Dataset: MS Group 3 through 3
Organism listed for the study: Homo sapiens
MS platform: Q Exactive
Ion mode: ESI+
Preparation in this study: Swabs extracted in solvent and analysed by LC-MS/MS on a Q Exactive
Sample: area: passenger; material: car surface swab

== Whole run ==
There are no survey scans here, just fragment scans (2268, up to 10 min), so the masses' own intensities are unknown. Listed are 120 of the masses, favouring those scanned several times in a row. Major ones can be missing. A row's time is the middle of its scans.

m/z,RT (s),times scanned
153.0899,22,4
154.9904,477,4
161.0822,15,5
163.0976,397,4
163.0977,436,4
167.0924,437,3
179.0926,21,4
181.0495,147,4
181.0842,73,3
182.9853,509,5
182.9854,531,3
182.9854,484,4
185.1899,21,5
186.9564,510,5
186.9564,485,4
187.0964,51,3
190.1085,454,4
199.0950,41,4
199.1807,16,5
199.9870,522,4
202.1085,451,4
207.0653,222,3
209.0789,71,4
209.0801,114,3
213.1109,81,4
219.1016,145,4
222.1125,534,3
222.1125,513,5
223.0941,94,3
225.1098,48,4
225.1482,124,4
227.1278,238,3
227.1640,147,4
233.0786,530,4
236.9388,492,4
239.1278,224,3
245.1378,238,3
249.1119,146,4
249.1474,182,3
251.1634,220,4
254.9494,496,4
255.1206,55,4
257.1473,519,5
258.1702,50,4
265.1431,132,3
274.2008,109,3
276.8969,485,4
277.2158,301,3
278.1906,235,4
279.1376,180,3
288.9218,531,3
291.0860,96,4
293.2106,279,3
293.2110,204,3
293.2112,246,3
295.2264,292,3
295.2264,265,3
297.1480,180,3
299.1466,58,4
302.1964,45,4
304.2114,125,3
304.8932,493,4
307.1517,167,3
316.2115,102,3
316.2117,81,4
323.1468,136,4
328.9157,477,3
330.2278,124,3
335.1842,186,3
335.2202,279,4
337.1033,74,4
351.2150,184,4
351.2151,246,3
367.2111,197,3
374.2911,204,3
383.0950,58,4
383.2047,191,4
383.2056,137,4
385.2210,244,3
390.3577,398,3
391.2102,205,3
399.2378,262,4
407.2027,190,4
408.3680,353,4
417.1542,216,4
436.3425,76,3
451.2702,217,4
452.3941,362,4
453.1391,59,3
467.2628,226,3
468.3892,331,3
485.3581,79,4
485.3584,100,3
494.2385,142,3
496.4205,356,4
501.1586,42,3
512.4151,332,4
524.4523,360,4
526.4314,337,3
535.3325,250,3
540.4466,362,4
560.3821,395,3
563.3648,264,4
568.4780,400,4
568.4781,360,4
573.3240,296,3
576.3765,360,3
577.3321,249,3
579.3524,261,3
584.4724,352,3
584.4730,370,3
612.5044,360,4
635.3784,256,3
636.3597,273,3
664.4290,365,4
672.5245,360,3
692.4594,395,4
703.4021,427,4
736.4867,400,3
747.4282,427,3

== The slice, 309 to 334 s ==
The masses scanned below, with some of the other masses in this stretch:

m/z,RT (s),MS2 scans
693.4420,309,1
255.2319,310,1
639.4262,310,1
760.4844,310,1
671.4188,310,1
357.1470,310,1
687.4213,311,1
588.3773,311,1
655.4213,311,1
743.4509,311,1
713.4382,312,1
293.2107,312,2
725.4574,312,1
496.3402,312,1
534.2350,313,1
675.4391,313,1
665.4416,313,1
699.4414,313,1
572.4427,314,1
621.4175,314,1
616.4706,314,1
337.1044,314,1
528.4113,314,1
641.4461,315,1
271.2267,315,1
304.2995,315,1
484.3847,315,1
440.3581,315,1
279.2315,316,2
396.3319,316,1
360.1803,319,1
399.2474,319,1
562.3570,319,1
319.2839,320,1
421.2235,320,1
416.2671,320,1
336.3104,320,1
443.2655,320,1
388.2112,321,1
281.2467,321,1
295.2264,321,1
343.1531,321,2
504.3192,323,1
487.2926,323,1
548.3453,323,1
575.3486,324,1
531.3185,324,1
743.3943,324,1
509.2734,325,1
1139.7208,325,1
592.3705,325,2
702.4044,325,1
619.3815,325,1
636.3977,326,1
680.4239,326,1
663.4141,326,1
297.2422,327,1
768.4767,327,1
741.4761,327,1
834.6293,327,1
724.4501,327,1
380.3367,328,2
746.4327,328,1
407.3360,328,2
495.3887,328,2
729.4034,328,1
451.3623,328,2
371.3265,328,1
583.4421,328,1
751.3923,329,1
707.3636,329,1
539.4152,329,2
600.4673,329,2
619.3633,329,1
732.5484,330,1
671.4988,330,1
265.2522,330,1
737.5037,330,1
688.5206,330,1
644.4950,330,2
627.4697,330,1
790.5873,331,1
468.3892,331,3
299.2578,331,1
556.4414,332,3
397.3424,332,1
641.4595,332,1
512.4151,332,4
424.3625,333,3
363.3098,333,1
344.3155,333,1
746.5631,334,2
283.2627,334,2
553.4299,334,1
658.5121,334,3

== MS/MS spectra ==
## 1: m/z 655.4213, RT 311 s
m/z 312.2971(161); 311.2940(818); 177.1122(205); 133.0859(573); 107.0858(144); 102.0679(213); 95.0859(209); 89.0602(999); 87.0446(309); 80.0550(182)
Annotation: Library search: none. Ranked ion formulas (unconfirmed): C39H59O8+, score 0.35. Fragments with one fitting formula: 107.0858 C8H11+, 95.0859 C7H11+, 89.0602 C4H9O2+, 87.0446 C4H7O2+. Often a marker: 89.0602 (polyethylene glycol unit); isomers are possible.

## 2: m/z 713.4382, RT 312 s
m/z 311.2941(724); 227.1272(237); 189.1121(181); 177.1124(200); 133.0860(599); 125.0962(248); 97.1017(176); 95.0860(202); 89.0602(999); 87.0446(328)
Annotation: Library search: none. No confident formula. Fragments with one fitting formula: 97.1017 C7H13+, 95.0860 C7H11+, 89.0602 C4H9O2+, 87.0446 C4H7O2+. Often a marker: 89.0602 (polyethylene glycol unit); isomers are possible.

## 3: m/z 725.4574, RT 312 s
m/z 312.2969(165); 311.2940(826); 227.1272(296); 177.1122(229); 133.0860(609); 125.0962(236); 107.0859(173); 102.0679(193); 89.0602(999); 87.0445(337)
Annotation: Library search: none. Ranked ion formulas (unconfirmed): C36H70O12P+, score 0.15. Fragments with one fitting formula: 107.0859 C8H11+, 89.0602 C4H9O2+, 87.0445 C4H7O2+. Often a marker: 89.0602 (polyethylene glycol unit); isomers are possible.

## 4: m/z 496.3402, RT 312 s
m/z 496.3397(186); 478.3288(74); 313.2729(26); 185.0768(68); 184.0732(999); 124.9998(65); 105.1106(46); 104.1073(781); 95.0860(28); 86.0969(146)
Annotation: Lipid: LPC 16:0 (C24H50NO7P, [M+H]+).
Assigned peaks: 496.3397: precursor; 478.3288: C24H49NO6P+ loss of H2O; 184.0732: C5H15NO4P+; 124.9998: C2H6O4P+; 104.1073: C5H14NO+; 86.0969: C5H12N+

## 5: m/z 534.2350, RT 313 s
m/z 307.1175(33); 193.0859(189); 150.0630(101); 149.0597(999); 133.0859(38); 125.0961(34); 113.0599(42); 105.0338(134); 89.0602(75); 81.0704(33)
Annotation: Likely formula C27H32O10 ([M+NH4]+, ion C27H36NO10+).
Assigned peaks: 193.0859: C11H13O3+; 149.0597: C9H9O2+; 113.0599: C6H9O2+; 105.0338: C7H5O+; 89.0602: C4H9O2+
Ranked candidates for C27H32O10 [M+NH4]+: O=C(CCCC(=O)OCCOCCOC(=O)c1ccccc1)OCCOCCOC(=O)c1ccccc1 (in silico): 17%; CC(CC(=O)OCCOCCOC(=O)c1ccccc1)C(=O)OCCOCCOC(=O)c1ccccc1 (in silico): 3%; none of these: 80%

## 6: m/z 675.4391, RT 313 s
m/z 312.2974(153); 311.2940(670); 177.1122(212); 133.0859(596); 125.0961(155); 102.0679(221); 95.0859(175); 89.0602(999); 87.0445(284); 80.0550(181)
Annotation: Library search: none. No confident formula. Fragments with one fitting formula: 95.0859 C7H11+, 89.0602 C4H9O2+, 87.0445 C4H7O2+. Often a marker: 89.0602 (polyethylene glycol unit); isomers are possible.

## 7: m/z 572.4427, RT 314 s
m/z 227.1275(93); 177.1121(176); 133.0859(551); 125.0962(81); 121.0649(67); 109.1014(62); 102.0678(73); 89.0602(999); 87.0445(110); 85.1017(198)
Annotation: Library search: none. No confident formula. Fragments with one fitting formula: 109.1014 C8H13+, 89.0602 C4H9O2+, 87.0445 C4H7O2+, 85.1017 C6H13+. Often a marker: 89.0602 (polyethylene glycol unit); isomers are possible.

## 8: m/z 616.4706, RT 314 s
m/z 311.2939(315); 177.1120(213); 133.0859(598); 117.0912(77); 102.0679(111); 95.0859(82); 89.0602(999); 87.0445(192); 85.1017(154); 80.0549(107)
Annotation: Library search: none. No confident formula. Fragments with one fitting formula: 117.0912 C6H13O2+, 95.0859 C7H11+, 89.0602 C4H9O2+, 87.0445 C4H7O2+, 85.1017 C6H13+. Often a marker: 89.0602 (polyethylene glycol unit); isomers are possible.

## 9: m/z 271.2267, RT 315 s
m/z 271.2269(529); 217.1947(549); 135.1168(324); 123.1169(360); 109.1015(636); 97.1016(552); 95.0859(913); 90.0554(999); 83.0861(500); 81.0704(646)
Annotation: Likely formula C16H30O3 ([M+H]+, ion C16H31O3+).
Assigned peaks: 271.2269: precursor; 217.1947: C16H25+ loss of 3 H2O; 135.1168: C10H15+; 123.1169: C9H15+ loss of C7H16O3; 109.1015: C8H13+ loss of C8H18O3; 97.1016: C7H13+ loss of C9H18O3; 95.0859: C7H11+ loss of C9H20O3; 83.0861: C6H11+ loss of C10H20O3; 81.0704: C6H9+ loss of C10H22O3

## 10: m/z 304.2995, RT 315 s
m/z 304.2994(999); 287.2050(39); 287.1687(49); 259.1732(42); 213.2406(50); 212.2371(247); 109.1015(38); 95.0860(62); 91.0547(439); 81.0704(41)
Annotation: Ion formula C21H38N+; adduct and structure open.
Assigned peaks: 304.2994: precursor; 212.2371: C14H30N+ loss of C7H8; 109.1015: C8H13+ loss of C13H25N; 95.0860: C7H11+; 91.0547: C7H7+; 81.0704: C6H9+

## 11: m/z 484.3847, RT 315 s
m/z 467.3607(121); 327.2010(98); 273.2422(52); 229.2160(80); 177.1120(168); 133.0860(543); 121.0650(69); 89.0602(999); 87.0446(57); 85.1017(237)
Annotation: Likely formula C24H50O8 ([M+NH4]+, ion C24H54NO8+).
Assigned peaks: 467.3607: C24H51O8+ loss of NH3; 327.2010: C14H31O8+ loss of C10H23N; 229.2160: C14H29O2+; 177.1120: C8H17O4+; 133.0860: C6H13O3+; 121.0650: C8H9O+; 89.0602: C4H9O2+; 87.0446: C4H7O2+; 85.1017: C6H13+
Ranked candidates for C24H50O8 [M+NH4]+: CCCCCCCCCCOCCOCCOCCOCCOCCOCCOCCO: 50%; none of these: 50%

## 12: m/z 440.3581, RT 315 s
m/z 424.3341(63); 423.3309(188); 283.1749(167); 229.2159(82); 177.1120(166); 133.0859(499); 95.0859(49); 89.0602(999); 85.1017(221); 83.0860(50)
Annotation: Tentatively CCCCCCCCCCOCCOCCOCCOCCOCCOCCO or a related isomer (C22H46O7, [M+NH4]+). Class: Organooxygen compounds.
Assigned peaks: 423.3309: C22H47O7+ loss of NH3; 283.1749: C12H27O7+ loss of C10H23N; 229.2159: C14H29O2+; 177.1120: C8H17O4+; 133.0859: C6H13O3+; 95.0859: C7H11+; 89.0602: C4H9O2+; 85.1017: C6H13+; 83.0860: C6H11+
Ranked candidates for C22H46O7 [M+NH4]+: CCCCCCCCCCOCCOCCOCCOCCOCCOCCO: 45%; CC(C)CCCCCCCOCCOCCOCCOCCOCCOCCO: 6%; none of these: 49%

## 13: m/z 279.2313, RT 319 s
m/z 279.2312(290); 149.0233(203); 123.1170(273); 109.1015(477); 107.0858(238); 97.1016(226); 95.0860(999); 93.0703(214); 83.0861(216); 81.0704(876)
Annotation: Probably FA 18:3, C18H30O2, as [M+H]+.
Assigned peaks: 279.2312: precursor; 123.1170: C9H15+ loss of C9H16O2; 109.1015: C8H13+ loss of C10H18O2; 107.0858: C8H11+ loss of C10H20O2; 97.1016: C7H13+ loss of C11H18O2; 95.0860: C7H11+ loss of C11H20O2; 93.0703: C7H9+ loss of C11H22O2; 83.0861: C6H11+ loss of C12H20O2; 81.0704: C6H9+ loss of C12H22O2

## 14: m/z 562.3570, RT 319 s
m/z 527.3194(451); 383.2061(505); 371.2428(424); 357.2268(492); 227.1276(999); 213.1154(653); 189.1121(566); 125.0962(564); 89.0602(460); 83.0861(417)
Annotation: Ion formula C28H52NO10+; adduct and structure open. Class: Glycerolipids.
Assigned peaks: 527.3194: C28H47O9+ loss of H2O + NH3; 371.2428: C20H35O6+ loss of C8H17NO4; 357.2268: C19H33O6+; 227.1276: C12H19O4+; 213.1154: C14H15NO+•; 189.1121: C9H17O4+; 89.0602: C4H9O2+; 83.0861: C6H11+

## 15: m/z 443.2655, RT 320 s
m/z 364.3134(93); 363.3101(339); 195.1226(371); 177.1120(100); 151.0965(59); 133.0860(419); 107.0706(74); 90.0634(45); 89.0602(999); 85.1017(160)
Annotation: [M+H]+ of C20H42O8S; probably CCCCCCCCCCCCOCCOCCOCCOCCOS(=O)(=O)O or a near isomer.
Assigned peaks: 363.3101: C20H43O5+ loss of SO3; 195.1226: C8H19O5+; 177.1120: C8H17O4+; 151.0965: C6H15O4+; 133.0860: C6H13O3+; 107.0706: C4H11O3+; 89.0602: C4H9O2+; 85.1017: C6H13+

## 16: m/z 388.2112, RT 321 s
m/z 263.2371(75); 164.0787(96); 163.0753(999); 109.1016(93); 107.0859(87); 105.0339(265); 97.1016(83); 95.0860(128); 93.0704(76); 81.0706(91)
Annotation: Ion formula C22H30NO5+; adduct and structure open.
Assigned peaks: 163.0753: C10H11O2+; 109.1016: C8H13+; 107.0859: C8H11+; 105.0339: C7H5O+; 97.1016: C7H13+; 95.0860: C7H11+; 93.0704: C7H9+; 81.0706: C6H9+

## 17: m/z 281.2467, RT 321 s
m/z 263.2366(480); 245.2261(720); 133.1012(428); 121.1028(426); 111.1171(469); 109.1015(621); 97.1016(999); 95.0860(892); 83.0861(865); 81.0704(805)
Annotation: Ion formula C18H33O2+; adduct and structure open. Class: Fatty Acyls.
Assigned peaks: 263.2366: C18H31O+ loss of H2O; 245.2261: C18H29+ loss of 2 H2O; 133.1012: C10H13+; 111.1171: C8H15+ loss of C10H18O2; 109.1015: C8H13+ loss of C10H20O2; 97.1016: C7H13+ loss of C11H20O2; 95.0860: C7H11+ loss of C11H22O2; 83.0861: C6H11+ loss of C12H22O2; 81.0704: C6H9+

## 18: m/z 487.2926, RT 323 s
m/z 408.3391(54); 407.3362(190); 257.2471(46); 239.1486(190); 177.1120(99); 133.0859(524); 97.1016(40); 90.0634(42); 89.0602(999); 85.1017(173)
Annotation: Tentatively C12-alkyl-5-ethoxy-sulfate, CCCCCCCCCCCCOCCOCCOCCOCCOCCOS(=O)(=O)O or a related isomer (C22H46O9S, [M+H]+).
Assigned peaks: 407.3362: C22H47O6+ loss of SO3; 257.2471: C16H33O2+; 239.1486: C10H23O6+; 177.1120: C8H17O4+; 133.0859: C6H13O3+; 89.0602: C4H9O2+; 85.1017: C6H13+

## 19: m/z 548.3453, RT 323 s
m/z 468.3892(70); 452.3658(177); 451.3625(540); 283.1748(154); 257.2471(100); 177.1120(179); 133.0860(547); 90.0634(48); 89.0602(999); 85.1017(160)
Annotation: Tentatively CCCCCCCCCCCCOCCOCCOCCOCCOCCOCCOS(=O)(=O)O or a related isomer (C24H50O10S, [M+NH4]+).
Assigned peaks: 451.3625: C24H51O7+ loss of H3NO3S; 283.1748: C12H27O7+; 257.2471: C16H33O2+; 177.1120: C8H17O4+; 133.0860: C6H13O3+; 89.0602: C4H9O2+; 85.1017: C6H13+

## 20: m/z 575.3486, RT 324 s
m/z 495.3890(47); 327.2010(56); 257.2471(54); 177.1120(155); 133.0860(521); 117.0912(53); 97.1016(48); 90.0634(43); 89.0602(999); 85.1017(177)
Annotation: Tentatively CCCCCCCCCCCCOCCOCCOCCOCCOCCOCCOCCOS(=O)(=O)O or a related isomer (C26H54O11S, [M+H]+). Class: Organic sulfuric acids and derivatives.
Assigned peaks: 495.3890: C26H55O8+ loss of SO3; 327.2010: C14H31O8+; 257.2471: C16H33O2+; 177.1120: C8H17O4+; 133.0860: C6H13O3+; 117.0912: C6H13O2+; 97.1016: C7H13+; 89.0602: C4H9O2+; 85.1017: C6H13+

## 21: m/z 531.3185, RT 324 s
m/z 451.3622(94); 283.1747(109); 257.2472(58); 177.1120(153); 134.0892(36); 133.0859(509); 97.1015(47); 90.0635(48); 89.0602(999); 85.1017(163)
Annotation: Elutes with scan 19, and together they fit one molecule, C24H50O10S, as [M+NH4]+ there and [M+H]+ here. Tentatively CCCCCCCCCCCCOCCOCCOCCOCCOCCOCCOS(=O)(=O)O or a related isomer (C24H50O10S, [M+H]+).
Assigned peaks: 451.3622: C24H51O7+ loss of SO3; 283.1747: C12H27O7+; 257.2472: C16H33O2+; 177.1120: C8H17O4+; 133.0859: C6H13O3+; 97.1015: C7H13+; 89.0602: C4H9O2+; 85.1017: C6H13+

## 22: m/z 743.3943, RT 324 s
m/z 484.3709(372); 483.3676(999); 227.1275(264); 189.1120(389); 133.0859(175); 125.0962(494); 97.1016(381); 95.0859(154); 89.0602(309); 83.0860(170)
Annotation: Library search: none. No confident formula. Fragments with one fitting formula: 97.1016 C7H13+, 95.0859 C7H11+, 89.0602 C4H9O2+, 83.0860 C6H11+. Often a marker: 89.0602 (polyethylene glycol unit); isomers are possible.

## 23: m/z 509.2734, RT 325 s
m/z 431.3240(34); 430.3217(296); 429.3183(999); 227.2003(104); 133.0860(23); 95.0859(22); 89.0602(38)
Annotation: Elutes with scan 18, and together they fit one molecule, C22H46O9S, as [M+H]+ there and [M+Na]+ here. Tentatively C12-alkyl-5-ethoxy-sulfate, CCCCCCCCCCCCOCCOCCOCCOCCOCCOS(=O)(=O)O or a related isomer (C22H46O9S, [M+Na]+).
Assigned peaks: 429.3183: C22H46NaO6+ loss of SO3; 227.2003: C14H27O2+

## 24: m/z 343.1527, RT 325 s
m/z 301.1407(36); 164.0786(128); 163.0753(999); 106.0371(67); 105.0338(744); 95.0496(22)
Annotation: Tentatively Di(propylene glycol) dibenzoate, CC(COCC(C)OC(=O)c1ccccc1)OC(=O)c1ccccc1 (C20H22O5, [M+H]+).
Assigned peaks: 163.0753: C10H11O2+ loss of C10H12O3; 105.0338: C7H5O+
Ranked candidates for C20H22O5 [M+H]+: Di(propylene glycol) dibenzoate, CC(COCC(C)OC(=O)c1ccccc1)OC(=O)c1ccccc1: 61%; 2-(2-benzoyloxypropoxy)propyl benzoate, CC(COC(=O)c1ccccc1)OCC(C)OC(=O)c1ccccc1: 11%; 3-(3-benzoyloxypropoxy)propyl benzoate, O=C(OCCCOCCCOC(=O)c1ccccc1)c1ccccc1: 10%; 2-(1-benzoyloxypropan-2-yloxy)propyl benzoate, CC(COC(=O)c1ccccc1)OC(C)COC(=O)c1ccccc1: 9%; none of these: 9%

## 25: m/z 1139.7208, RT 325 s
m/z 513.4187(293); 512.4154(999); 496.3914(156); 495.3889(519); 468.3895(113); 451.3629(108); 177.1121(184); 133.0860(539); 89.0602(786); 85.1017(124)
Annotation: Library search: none. No confident formula. Fragments with one fitting formula: 89.0602 C4H9O2+, 85.1017 C6H13+. Often a marker: 89.0602 (polyethylene glycol unit); isomers are possible.

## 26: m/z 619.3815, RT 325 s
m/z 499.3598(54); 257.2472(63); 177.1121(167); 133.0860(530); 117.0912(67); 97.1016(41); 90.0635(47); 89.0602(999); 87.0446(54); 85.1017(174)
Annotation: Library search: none. Ranked ion formulas (unconfirmed): C33H56NaO9+, score 0.17; C28H60O12P+, score 0.16; C35H55O9+, score 0.15. Fragments with one fitting formula: 89.0602 C4H9O2+, 87.0446 C4H7O2+, 85.1017 C6H13+. Often a marker: 89.0602 (polyethylene glycol unit); isomers are possible.

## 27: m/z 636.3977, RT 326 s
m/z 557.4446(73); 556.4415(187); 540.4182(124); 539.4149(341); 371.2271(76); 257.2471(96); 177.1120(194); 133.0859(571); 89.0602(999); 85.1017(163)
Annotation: [M+NH4]+ of C28H58O12S; probably CCCCCCCCCCCCOCCOCCOCCOCCOCCOCCOCCOCCOS(=O)(=O)O or a near isomer. Class: Organic sulfuric acids and derivatives.
Assigned peaks: 539.4149: C28H59O9+ loss of H3NO3S; 371.2271: C16H35O9+; 257.2471: C16H33O2+; 177.1120: C8H17O4+; 133.0859: C6H13O3+; 89.0602: C4H9O2+; 85.1017: C6H13+

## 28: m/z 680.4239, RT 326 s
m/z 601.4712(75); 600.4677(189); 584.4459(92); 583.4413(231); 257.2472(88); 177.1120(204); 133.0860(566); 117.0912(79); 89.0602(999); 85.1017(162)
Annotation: Tentatively CCCCCCCCCCCCOCCOCCOCCOCCOCCOCCOCCOCCOCCOS(=O)(=O)O or a related isomer (C30H62O13S, [M+NH4]+).
Assigned peaks: 583.4413: C30H63O10+ loss of H3NO3S; 257.2472: C16H33O2+; 177.1120: C8H17O4+; 133.0860: C6H13O3+; 117.0912: C6H13O2+; 89.0602: C4H9O2+; 85.1017: C6H13+

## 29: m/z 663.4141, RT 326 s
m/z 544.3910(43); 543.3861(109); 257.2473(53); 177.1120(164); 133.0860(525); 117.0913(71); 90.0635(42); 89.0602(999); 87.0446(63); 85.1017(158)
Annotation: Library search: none. No confident formula. Fragments with one fitting formula: 117.0913 C6H13O2+, 89.0602 C4H9O2+, 87.0446 C4H7O2+, 85.1017 C6H13+. Often a marker: 89.0602 (polyethylene glycol unit); isomers are possible.

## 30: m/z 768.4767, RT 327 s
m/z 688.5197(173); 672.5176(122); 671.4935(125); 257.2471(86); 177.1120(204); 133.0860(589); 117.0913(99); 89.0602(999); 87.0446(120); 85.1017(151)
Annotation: Likely formula C34H70O15S ([M+NH4]+, ion C34H74NO15S+).
Assigned peaks: 671.4935: C34H71O12+ loss of H3NO3S; 257.2471: C16H33O2+; 177.1120: C8H17O4+; 133.0860: C6H13O3+; 117.0913: C6H13O2+; 89.0602: C4H9O2+; 87.0446: C4H7O2+; 85.1017: C6H13+
Ranked candidates for C34H70O15S [M+NH4]+: CCCCCCCCCCCCOCCOCCOCCOCCOCCOCCOCCOCCOCCOCCOCCOS(=O)(=O)O: 47%; none of these: 53%

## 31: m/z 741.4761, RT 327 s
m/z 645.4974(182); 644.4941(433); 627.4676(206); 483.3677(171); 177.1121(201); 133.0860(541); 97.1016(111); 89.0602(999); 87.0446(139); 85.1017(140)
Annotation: Tentative composition C32H73N2O14S+. Another ion of the same compound would help confirm this.
Assigned peaks: 177.1121: C8H17O4+; 133.0860: C6H13O3+; 97.1016: C7H13+; 89.0602: C4H9O2+; 87.0446: C4H7O2+; 85.1017: C6H13+

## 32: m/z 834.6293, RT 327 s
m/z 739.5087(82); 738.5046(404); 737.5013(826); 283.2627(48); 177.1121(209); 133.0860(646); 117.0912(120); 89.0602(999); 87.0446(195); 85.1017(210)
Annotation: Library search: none. No confident formula. Fragments with one fitting formula: 89.0602 C4H9O2+, 87.0446 C4H7O2+, 85.1017 C6H13+. Often a marker: 89.0602 (polyethylene glycol unit); isomers are possible.

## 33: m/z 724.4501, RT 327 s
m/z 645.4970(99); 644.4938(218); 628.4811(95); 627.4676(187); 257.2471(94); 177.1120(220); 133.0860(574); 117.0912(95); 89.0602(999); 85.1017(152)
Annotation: Tentatively CCCCCCCCCCCCOCCOCCOCCOCCOCCOCCOCCOCCOCCOCCOS(=O)(=O)O or a related isomer (C32H66O14S, [M+NH4]+). Class: Organic sulfuric acids and derivatives.
Assigned peaks: 627.4676: C32H67O11+ loss of H3NO3S; 257.2471: C16H33O2+; 177.1120: C8H17O4+; 133.0860: C6H13O3+; 117.0912: C6H13O2+; 89.0602: C4H9O2+; 85.1017: C6H13+

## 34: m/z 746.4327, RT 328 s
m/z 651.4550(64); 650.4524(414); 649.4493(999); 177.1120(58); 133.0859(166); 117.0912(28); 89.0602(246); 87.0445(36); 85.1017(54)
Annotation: Tentative composition C32H69NNaO14S+. Another ion of the same compound would help confirm this.
Assigned peaks: 649.4493: C32H66NaO11+ loss of H3NO3S; 177.1120: C8H17O4+; 133.0859: C6H13O3+; 89.0602: C4H9O2+; 85.1017: C6H13+

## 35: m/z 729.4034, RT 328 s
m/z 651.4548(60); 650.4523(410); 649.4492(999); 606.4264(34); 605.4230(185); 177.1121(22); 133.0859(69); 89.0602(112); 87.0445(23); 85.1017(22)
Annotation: Appears at about the same time as scan 33, and the two masses fit one molecule, C32H66O14S, as [M+NH4]+ there and [M+Na]+ here. Tentatively CCCCCCCCCCCCOCCOCCOCCOCCOCCOCCOCCOCCOCCOCCOS(=O)(=O)O or a related isomer (C32H66O14S, [M+Na]+).
Assigned peaks: 649.4492: C32H66NaO11+ loss of SO3; 605.4230: C30H62NaO10+ loss of C2H4O4S; 133.0859: C6H13O3+; 89.0602: C4H9O2+

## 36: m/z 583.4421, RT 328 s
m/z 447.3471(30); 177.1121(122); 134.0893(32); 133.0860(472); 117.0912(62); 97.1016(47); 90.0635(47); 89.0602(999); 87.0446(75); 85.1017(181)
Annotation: [M+H]+ of C30H62O10; probably Polidocanol, CCCCCCCCCCCCOCCOCCOCCOCCOCCOCCOCCOCCOCCO or a near isomer.
Assigned peaks: 177.1121: C8H17O4+; 133.0860: C6H13O3+; 117.0912: C6H13O2+; 97.1016: C7H13+; 89.0602: C4H9O2+; 87.0446: C4H7O2+; 85.1017: C6H13+

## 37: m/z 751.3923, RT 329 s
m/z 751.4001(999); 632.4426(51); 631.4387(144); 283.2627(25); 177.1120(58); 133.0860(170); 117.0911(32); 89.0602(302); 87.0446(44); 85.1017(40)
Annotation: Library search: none. No confident formula. Fragments with one fitting formula: 89.0602 C4H9O2+, 87.0446 C4H7O2+, 85.1017 C6H13+. Often a marker: 89.0602 (polyethylene glycol unit); isomers are possible.

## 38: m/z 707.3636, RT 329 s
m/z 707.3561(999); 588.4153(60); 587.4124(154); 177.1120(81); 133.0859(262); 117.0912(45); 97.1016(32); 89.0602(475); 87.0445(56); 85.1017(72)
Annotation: Comes out with scan 28, and together they fit one molecule, C30H62O13S, as [M+NH4]+ there and [M+2Na-H]+ here. Without that clue: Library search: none. No confident formula. Fragments with one fitting formula: 97.1016 C7H13+, 89.0602 C4H9O2+, 87.0445 C4H7O2+, 85.1017 C6H13+. Often a marker: 89.0602 (polyethylene glycol unit); isomers are possible.

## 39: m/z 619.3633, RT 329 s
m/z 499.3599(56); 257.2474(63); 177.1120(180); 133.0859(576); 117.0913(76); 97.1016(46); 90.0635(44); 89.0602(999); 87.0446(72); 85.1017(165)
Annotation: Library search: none. No confident formula. Fragments with one fitting formula: 117.0913 C6H13O2+, 89.0602 C4H9O2+, 87.0446 C4H7O2+, 85.1017 C6H13+. Often a marker: 89.0602 (polyethylene glycol unit); isomers are possible.

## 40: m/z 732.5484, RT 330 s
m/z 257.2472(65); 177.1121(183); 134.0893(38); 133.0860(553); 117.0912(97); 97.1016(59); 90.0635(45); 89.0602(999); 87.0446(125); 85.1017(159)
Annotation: Tentatively CCCCCCCCCCCCOCCOCCOCCOCCOCCOCCOCCOCCOCCOCCOCCOCCO or a related isomer (C36H74O13, [M+NH4]+).
Assigned peaks: 257.2472: C16H33O2+; 177.1121: C8H17O4+; 133.0860: C6H13O3+; 117.0912: C6H13O2+; 97.1016: C7H13+; 89.0602: C4H9O2+; 87.0446: C4H7O2+; 85.1017: C6H13+

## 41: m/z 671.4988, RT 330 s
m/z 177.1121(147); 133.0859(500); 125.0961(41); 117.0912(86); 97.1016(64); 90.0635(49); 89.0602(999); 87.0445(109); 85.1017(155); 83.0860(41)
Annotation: Tentative composition C34H71O12+. Class: Organooxygen compounds.
Assigned peaks: 177.1121: C8H17O4+; 133.0859: C6H13O3+; 117.0912: C6H13O2+; 97.1016: C7H13+; 89.0602: C4H9O2+; 87.0445: C4H7O2+; 85.1017: C6H13+; 83.0860: C6H11+

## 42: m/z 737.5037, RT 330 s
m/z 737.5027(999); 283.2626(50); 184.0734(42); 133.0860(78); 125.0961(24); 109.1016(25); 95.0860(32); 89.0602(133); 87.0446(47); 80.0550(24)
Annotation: Elutes with scan 40, and the two masses fit one molecule, C36H74O13, as [M+NH4]+ there and [M+Na]+ here. Without that clue: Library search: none. No confident formula. Fragments with one fitting formula: 109.1016 C8H13+, 95.0860 C7H11+, 89.0602 C4H9O2+, 87.0446 C4H7O2+. Often a marker: 89.0602 (polyethylene glycol unit); isomers are possible.

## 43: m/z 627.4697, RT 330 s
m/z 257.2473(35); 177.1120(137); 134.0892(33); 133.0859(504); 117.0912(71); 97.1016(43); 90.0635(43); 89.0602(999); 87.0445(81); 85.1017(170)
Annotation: Tentatively CCCCCCCCCCCCOCCOCCOCCOCCOCCOCCOCCOCCOCCOCCO or a related isomer (C32H66O11, [M+H]+). Class: Organooxygen compounds.
Assigned peaks: 177.1120: C8H17O4+; 133.0859: C6H13O3+; 117.0912: C6H13O2+; 97.1016: C7H13+; 89.0602: C4H9O2+; 87.0445: C4H7O2+; 85.1017: C6H13+

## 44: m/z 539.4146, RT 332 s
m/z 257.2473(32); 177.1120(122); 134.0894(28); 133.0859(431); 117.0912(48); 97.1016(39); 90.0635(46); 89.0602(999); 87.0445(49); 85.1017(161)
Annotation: [M+H]+ of C28H58O9; probably Octaethylene glycol monododecyl ether, CCCCCCCCCCCCOCCOCCOCCOCCOCCOCCOCCOCCO or a near isomer. Class: Organooxygen compounds.
Assigned peaks: 177.1120: C8H17O4+; 133.0859: C6H13O3+; 117.0912: C6H13O2+; 89.0602: C4H9O2+; 87.0445: C4H7O2+; 85.1017: C6H13+

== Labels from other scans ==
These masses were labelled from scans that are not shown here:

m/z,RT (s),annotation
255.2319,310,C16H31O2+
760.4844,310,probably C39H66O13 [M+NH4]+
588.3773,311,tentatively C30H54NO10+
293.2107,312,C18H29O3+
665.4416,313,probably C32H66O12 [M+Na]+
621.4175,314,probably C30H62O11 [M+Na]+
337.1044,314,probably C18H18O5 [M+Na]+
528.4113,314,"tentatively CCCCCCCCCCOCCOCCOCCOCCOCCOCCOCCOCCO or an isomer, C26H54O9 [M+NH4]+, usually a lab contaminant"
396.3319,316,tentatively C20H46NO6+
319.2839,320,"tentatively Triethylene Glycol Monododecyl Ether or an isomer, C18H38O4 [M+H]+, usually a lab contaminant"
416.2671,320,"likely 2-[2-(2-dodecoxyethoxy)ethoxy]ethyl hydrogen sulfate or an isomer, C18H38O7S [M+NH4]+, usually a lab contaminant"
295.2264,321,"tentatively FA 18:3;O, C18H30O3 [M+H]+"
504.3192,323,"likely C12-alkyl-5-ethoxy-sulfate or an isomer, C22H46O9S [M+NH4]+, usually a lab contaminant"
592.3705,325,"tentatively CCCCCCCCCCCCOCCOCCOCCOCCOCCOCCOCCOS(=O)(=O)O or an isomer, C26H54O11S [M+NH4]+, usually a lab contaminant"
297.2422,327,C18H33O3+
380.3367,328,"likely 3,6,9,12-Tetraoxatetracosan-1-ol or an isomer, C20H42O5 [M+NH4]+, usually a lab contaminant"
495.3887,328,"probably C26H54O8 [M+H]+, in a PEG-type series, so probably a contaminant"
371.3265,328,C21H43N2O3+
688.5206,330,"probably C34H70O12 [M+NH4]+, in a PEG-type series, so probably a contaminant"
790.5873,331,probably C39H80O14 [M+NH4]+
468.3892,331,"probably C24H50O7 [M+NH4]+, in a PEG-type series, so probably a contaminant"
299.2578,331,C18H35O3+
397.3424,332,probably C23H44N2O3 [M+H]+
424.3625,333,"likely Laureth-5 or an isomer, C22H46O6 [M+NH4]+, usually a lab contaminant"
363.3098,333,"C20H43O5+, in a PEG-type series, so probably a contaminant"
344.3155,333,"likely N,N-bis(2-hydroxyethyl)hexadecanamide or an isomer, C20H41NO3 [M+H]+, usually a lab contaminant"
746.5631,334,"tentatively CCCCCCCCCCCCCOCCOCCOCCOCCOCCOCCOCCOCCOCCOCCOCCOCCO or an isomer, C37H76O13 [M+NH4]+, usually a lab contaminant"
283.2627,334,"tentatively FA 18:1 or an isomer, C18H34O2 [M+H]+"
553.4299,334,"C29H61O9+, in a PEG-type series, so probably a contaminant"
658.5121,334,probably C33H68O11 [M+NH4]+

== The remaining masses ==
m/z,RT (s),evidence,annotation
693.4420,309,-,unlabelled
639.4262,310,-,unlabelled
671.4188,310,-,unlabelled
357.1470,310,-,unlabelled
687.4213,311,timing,probably [M+2Na-H]+ of the molecule that gives 665.4416 (C32H66O12)
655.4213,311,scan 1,unlabelled
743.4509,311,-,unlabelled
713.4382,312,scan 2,unlabelled
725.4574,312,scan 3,unlabelled
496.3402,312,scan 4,"LPC 16:0, C24H50NO7P [M+H]+"
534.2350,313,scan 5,probably C27H32O10 [M+NH4]+
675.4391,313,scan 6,unlabelled
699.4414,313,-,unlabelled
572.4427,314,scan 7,unlabelled
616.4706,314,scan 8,unlabelled
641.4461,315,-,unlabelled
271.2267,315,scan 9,probably C16H30O3 [M+H]+
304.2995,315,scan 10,C21H38N+
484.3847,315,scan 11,probably C24H50O8 [M+NH4]+
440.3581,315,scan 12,"tentatively CCCCCCCCCCOCCOCCOCCOCCOCCOCCO or an isomer, C22H46O7 [M+NH4]+, usually a lab contaminant"
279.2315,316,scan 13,"likely FA 18:3, C18H30O2 [M+H]+"
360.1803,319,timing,"probably [M+NH4]+ of the molecule that gives 343.1531 (tentatively Di(propylene glycol) dibenzoate), usually a lab contaminant"
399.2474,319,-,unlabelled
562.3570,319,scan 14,C28H52NO10+
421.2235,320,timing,"probably [M+Na]+ of the molecule that gives 416.2671 (C18H38O7S), usually a lab contaminant"
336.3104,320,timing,"probably [M+NH4]+ of the molecule that gives 319.2839 (tentatively Triethylene Glycol Monododecyl Ether or an isomer), usually a lab contaminant"
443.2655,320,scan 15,"likely CCCCCCCCCCCCOCCOCCOCCOCCOS(=O)(=O)O or an isomer, C20H42O8S [M+H]+, usually a lab contaminant"
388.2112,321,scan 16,C22H30NO5+
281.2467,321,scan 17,C18H33O2+
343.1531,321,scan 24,"tentatively Di(propylene glycol) dibenzoate, C20H22O5 [M+H]+, usually a lab contaminant"
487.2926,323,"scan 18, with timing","probably [M+H]+ of the molecule that gives 504.3192 (likely C12-alkyl-5-ethoxy-sulfate or an isomer), usually a lab contaminant"
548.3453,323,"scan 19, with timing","probably [M+NH4]+ of the molecule that gives 531.3185 (tentatively CCCCCCCCCCCCOCCOCCOCCOCCOCCOCCOS(=O)(=O)O or an isomer), usually a lab contaminant"
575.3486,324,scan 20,"tentatively CCCCCCCCCCCCOCCOCCOCCOCCOCCOCCOCCOS(=O)(=O)O or an isomer, C26H54O11S [M+H]+, usually a lab contaminant"
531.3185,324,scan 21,"tentatively CCCCCCCCCCCCOCCOCCOCCOCCOCCOCCOS(=O)(=O)O or an isomer, C24H50O10S [M+H]+, usually a lab contaminant"
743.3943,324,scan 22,unlabelled
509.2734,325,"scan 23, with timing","probably [M+Na]+ of the molecule that gives 504.3192 (likely C12-alkyl-5-ethoxy-sulfate or an isomer), usually a lab contaminant"
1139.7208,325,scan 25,unlabelled
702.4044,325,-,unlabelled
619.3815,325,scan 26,unlabelled
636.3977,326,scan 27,"likely CCCCCCCCCCCCOCCOCCOCCOCCOCCOCCOCCOCCOS(=O)(=O)O or an isomer, C28H58O12S [M+NH4]+, usually a lab contaminant"
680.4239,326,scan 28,"tentatively CCCCCCCCCCCCOCCOCCOCCOCCOCCOCCOCCOCCOCCOS(=O)(=O)O or an isomer, C30H62O13S [M+NH4]+, usually a lab contaminant"
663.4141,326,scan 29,unlabelled
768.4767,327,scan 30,"probably C34H70O15S [M+NH4]+, in a PEG-type series, so probably a contaminant"
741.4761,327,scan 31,tentatively C32H73N2O14S+
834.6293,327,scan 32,unlabelled
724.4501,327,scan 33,"tentatively CCCCCCCCCCCCOCCOCCOCCOCCOCCOCCOCCOCCOCCOCCOS(=O)(=O)O or an isomer, C32H66O14S [M+NH4]+, usually a lab contaminant"
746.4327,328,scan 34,tentatively C32H69NNaO14S+
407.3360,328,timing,"probably [M+H]+ of the molecule that gives 424.3625 (likely Laureth-5 or an isomer), usually a lab contaminant"
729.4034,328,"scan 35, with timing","probably [M+Na]+ of the molecule that gives 724.4501 (C32H66O14S), usually a lab contaminant"
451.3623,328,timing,"probably [M+H]+ of the molecule that gives 468.3892 (C24H50O7), in a PEG-type series, so probably a contaminant"
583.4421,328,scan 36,"likely Polidocanol or an isomer, C30H62O10 [M+H]+, usually a lab contaminant"
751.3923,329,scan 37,unlabelled
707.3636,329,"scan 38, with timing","probably [M+2Na-H]+ of the molecule that gives 680.4239 (C30H62O13S), usually a lab contaminant"
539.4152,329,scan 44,"likely Octaethylene glycol monododecyl ether or an isomer, C28H58O9 [M+H]+, usually a lab contaminant"
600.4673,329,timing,"probably [M+NH4]+ of the molecule that gives 583.4421 (likely Polidocanol or an isomer), usually a lab contaminant"
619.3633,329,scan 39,unlabelled
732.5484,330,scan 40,"tentatively CCCCCCCCCCCCOCCOCCOCCOCCOCCOCCOCCOCCOCCOCCOCCOCCO or an isomer, C36H74O13 [M+NH4]+, usually a lab contaminant"
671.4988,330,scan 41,tentatively C34H71O12+
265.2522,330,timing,probably [M+H-H2O]+ of the molecule that gives 283.2627 (tentatively FA 18:1 or an isomer)
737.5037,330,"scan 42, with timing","probably [M+Na]+ of the molecule that gives 732.5484 (C36H74O13), usually a lab contaminant"
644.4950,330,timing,"probably [M+NH4]+ of the molecule that gives 627.4697 (tentatively CCCCCCCCCCCCOCCOCCOCCOCCOCCOCCOCCOCCOCCOCCO or an isomer), usually a lab contaminant"
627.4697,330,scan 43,"tentatively CCCCCCCCCCCCOCCOCCOCCOCCOCCOCCOCCOCCOCCOCCO or an isomer, C32H66O11 [M+H]+, usually a lab contaminant"
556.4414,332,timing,"probably [M+NH4]+ of the molecule that gives 539.4152 (likely Octaethylene glycol monododecyl ether or an isomer), usually a lab contaminant"
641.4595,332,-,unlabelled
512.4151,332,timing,"probably [M+NH4]+ of the molecule that gives 495.3887 (C26H54O8), in a PEG-type series, so probably a contaminant"

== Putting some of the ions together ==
- At 313 s, 2 masses probably come from one molecule, C32H66O12: 665.4416 [M+Na]+ and 687.4213 [M+2Na-H]+.
- At 320 s, 2 masses probably come from one molecule, tentatively Triethylene Glycol Monododecyl Ether or an isomer (C18H38O4), usually a lab contaminant: 319.2839 [M+H]+ and 336.3104 [M+NH4]+.
- At 320 s, 2 masses probably come from one molecule, likely 2-[2-(2-dodecoxyethoxy)ethoxy]ethyl hydrogen sulfate or an isomer (C18H38O7S), usually a lab contaminant: 416.2671 [M+NH4]+ and 421.2235 [M+Na]+.
- At 321 s, 2 masses probably come from one molecule, tentatively Di(propylene glycol) dibenzoate (C20H22O5), usually a lab contaminant: 343.1531 [M+H]+ and 360.1803 [M+NH4]+.
- At 323 s, 3 masses probably come from one molecule, likely C12-alkyl-5-ethoxy-sulfate or an isomer (C22H46O9S), usually a lab contaminant: 504.3192 [M+NH4]+, 487.2926 [M+H]+ and 509.2734 [M+Na]+.
- At 324 s, 2 masses probably come from one molecule, tentatively CCCCCCCCCCCCOCCOCCOCCOCCOCCOCCOS(=O)(=O)O or an isomer (C24H50O10S), usually a lab contaminant: 531.3185 [M+H]+ and 548.3453 [M+NH4]+.
- At 326 s, 2 masses probably come from one molecule, tentatively CCCCCCCCCCCCOCCOCCOCCOCCOCCOCCOCCOCCOCCOS(=O)(=O)O or an isomer (C30H62O13S), usually a lab contaminant: 680.4239 [M+NH4]+ and 707.3636 [M+2Na-H]+.
- At 327 s, 2 masses probably come from one molecule, tentatively CCCCCCCCCCCCOCCOCCOCCOCCOCCOCCOCCOCCOCCOCCOS(=O)(=O)O or an isomer (C32H66O14S), usually a lab contaminant: 724.4501 [M+NH4]+ and 729.4034 [M+Na]+.
- At 328 s, 2 masses probably come from one molecule, C26H54O8, in a PEG-type series, so probably a contaminant: 495.3887 [M+H]+ and 512.4151 [M+NH4]+.
- At 328 s, 2 masses probably come from one molecule, likely Polidocanol or an isomer (C30H62O10), usually a lab contaminant: 583.4421 [M+H]+ and 600.4673 [M+NH4]+.
- At 329 s, 2 masses probably come from one molecule, likely Octaethylene glycol monododecyl ether or an isomer (C28H58O9), usually a lab contaminant: 539.4152 [M+H]+ and 556.4414 [M+NH4]+.
- At 330 s, 2 masses probably come from one molecule, tentatively CCCCCCCCCCCCOCCOCCOCCOCCOCCOCCOCCOCCOCCOCCOCCOCCO or an isomer (C36H74O13), usually a lab contaminant: 732.5484 [M+NH4]+ and 737.5037 [M+Na]+.
- At 330 s, 2 masses probably come from one molecule, tentatively CCCCCCCCCCCCOCCOCCOCCOCCOCCOCCOCCOCCOCCOCCO or an isomer (C32H66O11), usually a lab contaminant: 627.4697 [M+H]+ and 644.4950 [M+NH4]+.
- At 331 s, 2 masses probably come from one molecule, C24H50O7, in a PEG-type series, so probably a contaminant: 468.3892 [M+NH4]+ and 451.3623 [M+H]+.
- At 333 s, 2 masses probably come from one molecule, likely Laureth-5 or an isomer (C22H46O6), usually a lab contaminant: 424.3625 [M+NH4]+ and 407.3360 [M+H]+.
- At 334 s, 2 masses probably come from one molecule, tentatively FA 18:1 or an isomer (C18H34O2): 283.2627 [M+H]+ and 265.2522 [M+H-H2O]+.